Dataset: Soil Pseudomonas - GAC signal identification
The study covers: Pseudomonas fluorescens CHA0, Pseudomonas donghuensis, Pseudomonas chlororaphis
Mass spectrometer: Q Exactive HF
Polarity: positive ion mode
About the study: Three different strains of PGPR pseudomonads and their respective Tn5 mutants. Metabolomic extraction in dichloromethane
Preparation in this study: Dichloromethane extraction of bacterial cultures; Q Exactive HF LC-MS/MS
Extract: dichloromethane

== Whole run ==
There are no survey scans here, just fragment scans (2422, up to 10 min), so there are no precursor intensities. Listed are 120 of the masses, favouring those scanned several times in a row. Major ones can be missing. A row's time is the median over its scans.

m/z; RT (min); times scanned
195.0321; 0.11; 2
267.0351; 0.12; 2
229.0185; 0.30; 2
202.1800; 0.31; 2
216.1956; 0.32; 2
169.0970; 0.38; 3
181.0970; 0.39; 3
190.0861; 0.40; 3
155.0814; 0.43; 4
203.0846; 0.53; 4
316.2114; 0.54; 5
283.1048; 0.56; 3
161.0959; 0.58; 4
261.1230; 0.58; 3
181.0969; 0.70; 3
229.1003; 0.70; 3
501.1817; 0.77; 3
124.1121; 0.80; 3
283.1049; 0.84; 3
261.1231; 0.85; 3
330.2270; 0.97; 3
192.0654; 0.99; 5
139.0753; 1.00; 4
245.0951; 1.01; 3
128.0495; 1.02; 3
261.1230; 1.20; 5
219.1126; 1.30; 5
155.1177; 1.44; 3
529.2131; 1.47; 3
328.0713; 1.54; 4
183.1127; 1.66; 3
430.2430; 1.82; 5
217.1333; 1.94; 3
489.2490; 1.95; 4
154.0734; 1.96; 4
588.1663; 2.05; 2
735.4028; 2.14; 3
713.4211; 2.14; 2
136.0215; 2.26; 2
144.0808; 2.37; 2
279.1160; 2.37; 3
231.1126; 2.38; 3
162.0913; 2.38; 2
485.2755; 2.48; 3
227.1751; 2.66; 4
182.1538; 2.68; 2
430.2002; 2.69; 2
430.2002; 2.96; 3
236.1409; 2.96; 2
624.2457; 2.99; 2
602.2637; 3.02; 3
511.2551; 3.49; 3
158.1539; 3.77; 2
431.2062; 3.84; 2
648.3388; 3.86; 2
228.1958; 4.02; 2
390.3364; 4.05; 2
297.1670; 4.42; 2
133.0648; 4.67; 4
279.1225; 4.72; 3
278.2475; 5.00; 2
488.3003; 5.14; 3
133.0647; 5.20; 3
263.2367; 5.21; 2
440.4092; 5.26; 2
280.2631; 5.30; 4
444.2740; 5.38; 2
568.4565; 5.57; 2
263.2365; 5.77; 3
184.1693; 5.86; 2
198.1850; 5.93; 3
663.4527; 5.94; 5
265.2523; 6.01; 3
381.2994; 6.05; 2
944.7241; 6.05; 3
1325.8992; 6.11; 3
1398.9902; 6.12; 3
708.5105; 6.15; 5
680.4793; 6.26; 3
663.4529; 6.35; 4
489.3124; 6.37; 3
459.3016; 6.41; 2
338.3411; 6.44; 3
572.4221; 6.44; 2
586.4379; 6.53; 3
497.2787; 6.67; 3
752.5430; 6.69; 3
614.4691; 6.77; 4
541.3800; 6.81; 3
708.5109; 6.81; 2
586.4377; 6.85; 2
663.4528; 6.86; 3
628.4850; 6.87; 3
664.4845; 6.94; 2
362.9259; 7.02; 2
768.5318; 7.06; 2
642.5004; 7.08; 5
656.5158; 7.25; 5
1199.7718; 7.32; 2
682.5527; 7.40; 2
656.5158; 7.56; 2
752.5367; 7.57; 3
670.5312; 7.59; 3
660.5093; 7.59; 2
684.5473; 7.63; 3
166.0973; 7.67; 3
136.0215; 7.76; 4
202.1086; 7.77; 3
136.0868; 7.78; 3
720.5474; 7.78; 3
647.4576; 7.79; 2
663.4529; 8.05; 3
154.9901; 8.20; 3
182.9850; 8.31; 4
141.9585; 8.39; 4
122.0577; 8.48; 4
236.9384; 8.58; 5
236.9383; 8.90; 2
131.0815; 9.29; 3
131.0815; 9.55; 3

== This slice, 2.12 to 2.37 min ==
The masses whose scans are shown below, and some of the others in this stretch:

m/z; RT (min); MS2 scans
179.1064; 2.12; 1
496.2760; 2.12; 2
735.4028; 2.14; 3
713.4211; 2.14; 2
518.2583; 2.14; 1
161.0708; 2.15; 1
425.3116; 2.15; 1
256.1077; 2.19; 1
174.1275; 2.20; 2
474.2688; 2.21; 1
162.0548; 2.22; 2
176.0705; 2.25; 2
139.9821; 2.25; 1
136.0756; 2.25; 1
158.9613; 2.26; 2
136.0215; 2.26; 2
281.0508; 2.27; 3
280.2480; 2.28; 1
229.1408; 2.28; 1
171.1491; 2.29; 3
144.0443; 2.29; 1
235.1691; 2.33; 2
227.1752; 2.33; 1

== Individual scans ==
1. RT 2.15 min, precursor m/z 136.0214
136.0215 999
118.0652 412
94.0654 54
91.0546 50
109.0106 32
Best ion formula, uncertain: C7H6NS+. This spectrum alone may not be enough to confirm it.

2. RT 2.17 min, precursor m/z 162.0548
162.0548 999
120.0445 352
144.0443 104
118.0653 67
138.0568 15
The ion is C9H8NO2+.
Annotated peaks:
144.0443 = C9H6NO+ (loss of H2O)
120.0445 = C7H6NO+ (loss of C2H2O)
118.0653 = C8H8N+ (loss of CO2)

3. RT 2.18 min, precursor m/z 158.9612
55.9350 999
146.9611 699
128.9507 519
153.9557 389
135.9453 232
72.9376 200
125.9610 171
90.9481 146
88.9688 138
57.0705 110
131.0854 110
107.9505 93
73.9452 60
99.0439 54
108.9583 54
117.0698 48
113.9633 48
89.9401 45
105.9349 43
Likely inorganic or metal-containing ion.

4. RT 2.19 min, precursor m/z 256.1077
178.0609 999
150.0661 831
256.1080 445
Likely formula C14H13N3O2 ([M+H]+, ion C14H14N3O2+).
Annotated peaks:
256.1080 = C14H14N3O2+ precursor
178.0609 = C8H8N3O2+ (loss of C6H6)
150.0661 = C7H8N3O+

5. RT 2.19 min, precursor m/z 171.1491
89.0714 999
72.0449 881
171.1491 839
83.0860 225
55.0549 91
Likely formula C9H18N2O ([M+H]+, ion C9H19N2O+).
Annotated peaks:
171.1491 = C9H19N2O+ precursor
89.0714 = C3H9N2O+ (loss of C6H10)
83.0860 = C6H11+ (loss of C3H8N2O)
72.0449 = C3H6NO+ (loss of C6H13N)
55.0549 = C4H7+
Chance of each structure for C9H18N2O [M+H]+:
3-Cyclohexyl-1,1-dimethylurea, CN(C)C(=O)NC1CCCCC1: 28%
other: 72%

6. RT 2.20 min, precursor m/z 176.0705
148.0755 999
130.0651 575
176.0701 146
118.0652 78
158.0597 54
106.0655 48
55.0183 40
The ion is C10H10NO2+. Another ion of the same compound would help confirm this.
Annotated peaks:
176.0701 = C10H10NO2+ precursor
158.0597 = C10H8NO+ (loss of H2O)
148.0755 = C9H10NO+ (loss of CO)
130.0651 = C9H8N+ (loss of CH2O2)
118.0652 = C8H8N+ (loss of C2H2O2)
106.0655 = C7H8N+ (loss of C3H2O2)
55.0183 = C3H3O+

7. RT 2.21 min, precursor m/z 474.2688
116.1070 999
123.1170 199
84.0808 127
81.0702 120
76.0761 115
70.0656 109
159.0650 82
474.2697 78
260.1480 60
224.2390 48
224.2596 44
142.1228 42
Best ion formula, uncertain: C23H40NO9+.
Annotated peaks:
474.2697 = C23H40NO9+ precursor
159.0650 = C7H11O4+
142.1228 = C8H16NO+
123.1170 = C9H15+
116.1070 = C6H14NO+
84.0808 = C5H10N+
81.0702 = C6H9+
76.0761 = C3H10NO+
70.0656 = C4H8N+

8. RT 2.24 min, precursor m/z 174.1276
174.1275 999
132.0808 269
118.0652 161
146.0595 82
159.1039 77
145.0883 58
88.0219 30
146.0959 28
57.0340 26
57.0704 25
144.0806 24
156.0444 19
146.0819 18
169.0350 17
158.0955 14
Likely 2,2,4-Trimethyl-1,2-dihydroquinoline, CC1=CC(C)(C)Nc2ccccc21 or a close isomer (C12H15N, [M+H]+).
Annotated peaks:
174.1275 = C12H16N+ precursor
159.1039 = C11H13N+•
146.0959 = C10H12N+ (loss of C2H4)
145.0883 = C10H11N+•
144.0806 = C10H10N+ (loss of C2H6)
132.0808 = C9H10N+ (loss of C3H6)
118.0652 = C8H8N+ (loss of C4H8)
57.0704 = C4H9+
Chance of each structure for C12H15N [M+H]+:
2,2,4-Trimethyl-1,2-dihydroquinoline, CC1=CC(C)(C)Nc2ccccc21: 38%
other: 62%

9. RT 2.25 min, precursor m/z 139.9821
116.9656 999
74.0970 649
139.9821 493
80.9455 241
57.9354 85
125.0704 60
Likely inorganic or metal-containing ion.

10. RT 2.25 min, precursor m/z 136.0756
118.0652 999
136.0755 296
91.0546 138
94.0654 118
The ion is C8H10NO+.
Annotated peaks:
136.0755 = C8H10NO+ precursor
118.0652 = C8H8N+ (loss of H2O)
94.0654 = C6H8N+ (loss of C2H2O)
91.0546 = C7H7+ (loss of CH3NO)

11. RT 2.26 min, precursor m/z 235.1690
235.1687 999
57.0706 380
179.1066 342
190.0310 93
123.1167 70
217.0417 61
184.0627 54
Tentatively 3,5-Ditert-butyl-4-hydroxybenzaldehyde, CC(C)(C)c1cc(C=O)cc(C(C)(C)C)c1O or a related isomer (C15H22O2, [M+H]+).
Annotated peaks:
235.1687 = C15H23O2+ precursor
179.1066 = C11H15O2+ (loss of C4H8)
123.1167 = C9H15+
57.0706 = C4H9+
Chance of each structure for C15H22O2 [M+H]+:
3,5-Ditert-butyl-4-hydroxybenzaldehyde, CC(C)(C)c1cc(C=O)cc(C(C)(C)C)c1O: 49%
3,5-Di-tert-butylsalicylaldehyde, CC(C)(C)c1cc(C=O)c(O)c(C(C)(C)C)c1: 9%
other: 42%

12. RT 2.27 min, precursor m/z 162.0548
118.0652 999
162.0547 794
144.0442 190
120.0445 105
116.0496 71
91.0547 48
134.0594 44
[M+H]+, C9H7NO2, O=C(O)c1c[nH]c2ccccc12, Indole-3-carboxylic acid [level 2].
Annotated peaks:
144.0442 = C9H6NO+ (loss of H2O)
134.0594 = C8H8NO+ (loss of CO)
118.0652 = C8H8N+ (loss of CO2)
116.0496 = C8H6N+ (loss of CH2O2)
91.0547 = C7H7+ (loss of C2HNO2)

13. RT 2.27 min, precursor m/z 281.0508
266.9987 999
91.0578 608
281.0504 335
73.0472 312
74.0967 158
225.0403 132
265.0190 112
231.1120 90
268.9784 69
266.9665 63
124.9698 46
Likely siloxane background ion.

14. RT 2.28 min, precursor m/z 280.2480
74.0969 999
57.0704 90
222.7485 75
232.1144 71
Low-mass fragments fit 74.0969 C4H12N+, 57.0704 C4H9+. Formula: undetermined. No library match.

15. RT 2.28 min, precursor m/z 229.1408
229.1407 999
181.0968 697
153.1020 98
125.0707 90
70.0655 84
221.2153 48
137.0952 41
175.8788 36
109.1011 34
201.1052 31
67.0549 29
Low-mass fragments fit 153.1020 C8H13N2O+, 70.0655 C4H8N+. Formula: undetermined. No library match.

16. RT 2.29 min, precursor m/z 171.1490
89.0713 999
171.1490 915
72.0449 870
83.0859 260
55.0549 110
Likely formula C9H18N2O ([M+H]+, ion C9H19N2O+).
Annotated peaks:
171.1490 = C9H19N2O+ precursor
89.0713 = C3H9N2O+ (loss of C6H10)
83.0859 = C6H11+ (loss of C3H8N2O)
72.0449 = C3H6NO+ (loss of C6H13N)
55.0549 = C4H7+
Chance of each structure for C9H18N2O [M+H]+:
3-Cyclohexyl-1,1-dimethylurea, CN(C)C(=O)NC1CCCCC1: 28%
other: 72%

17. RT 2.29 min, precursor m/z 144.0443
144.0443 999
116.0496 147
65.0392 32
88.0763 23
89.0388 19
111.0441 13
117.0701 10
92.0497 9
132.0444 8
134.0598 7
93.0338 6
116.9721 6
The ion is C9H6NO+.
Annotated peaks:
144.0443 = C9H6NO+ precursor
116.0496 = C8H6N+ (loss of CO)
89.0388 = C7H5+ (loss of C2HNO)

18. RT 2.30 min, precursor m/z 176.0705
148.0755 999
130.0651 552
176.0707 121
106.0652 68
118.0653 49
The ion is C10H10NO2+. Another ion of the same compound would help confirm this.
Annotated peaks:
176.0707 = C10H10NO2+ precursor
148.0755 = C9H10NO+ (loss of CO)
130.0651 = C9H8N+ (loss of CH2O2)
118.0653 = C8H8N+ (loss of C2H2O2)
106.0652 = C7H8N+ (loss of C3H2O2)

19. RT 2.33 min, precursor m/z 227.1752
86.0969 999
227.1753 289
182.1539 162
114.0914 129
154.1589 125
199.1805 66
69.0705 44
The ion is C12H23N2O2+.
Annotated peaks:
227.1753 = C12H23N2O2+ precursor
199.1805 = C11H23N2O+ (loss of CO)
182.1539 = C11H20NO+ (loss of CH3NO)
154.1589 = C10H20N+ (loss of C2H3NO2)
114.0914 = C6H12NO+
86.0969 = C5H12N+
69.0705 = C5H9+

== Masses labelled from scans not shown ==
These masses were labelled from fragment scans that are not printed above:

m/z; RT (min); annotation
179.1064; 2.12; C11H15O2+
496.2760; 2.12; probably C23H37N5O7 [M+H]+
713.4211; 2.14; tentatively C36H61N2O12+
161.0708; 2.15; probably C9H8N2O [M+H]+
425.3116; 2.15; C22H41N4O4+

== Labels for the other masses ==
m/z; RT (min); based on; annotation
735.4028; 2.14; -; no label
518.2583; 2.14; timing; probably [M+Na]+ of the molecule that gives 496.2760 (C23H37N5O7)
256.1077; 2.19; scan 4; probably C14H13N3O2 [M+H]+
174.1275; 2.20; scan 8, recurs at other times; likely 2,2,4-Trimethyl-1,2-dihydroquinoline or an isomer, C12H15N [M+H]+, usually a lab contaminant (perhaps background, or a peak's tail)
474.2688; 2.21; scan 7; tentatively C23H40NO9+
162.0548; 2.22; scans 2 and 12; putatively Indole-3-carboxylic acid, C9H7NO2 [M+H]+
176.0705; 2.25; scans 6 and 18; probably C10H10NO2+
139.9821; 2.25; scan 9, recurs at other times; probably an inorganic or metal-containing ion (perhaps background, or a peak's tail)
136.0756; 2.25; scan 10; C8H10NO+
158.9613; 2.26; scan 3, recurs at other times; probably an inorganic or metal-containing ion (perhaps background, or a peak's tail)
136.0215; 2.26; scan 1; tentatively C7H6NS+
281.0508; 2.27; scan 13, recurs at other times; probably a siloxane background ion (perhaps background, or a peak's tail)
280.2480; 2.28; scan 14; no label
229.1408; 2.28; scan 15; no label
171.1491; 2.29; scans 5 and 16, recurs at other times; probably C9H18N2O [M+H]+ (perhaps background, or a peak's tail)
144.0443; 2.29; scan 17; C9H6NO+
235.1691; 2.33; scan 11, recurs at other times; tentatively 3,5-Ditert-butyl-4-hydroxybenzaldehyde or an isomer, C15H22O2 [M+H]+, usually a lab contaminant (perhaps background, or a peak's tail)
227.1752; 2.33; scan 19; C12H23N2O2+

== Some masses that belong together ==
- At 2.12 min, 2 masses probably come from one molecule, C23H37N5O7: 496.2760 [M+H]+ and 518.2583 [M+Na]+.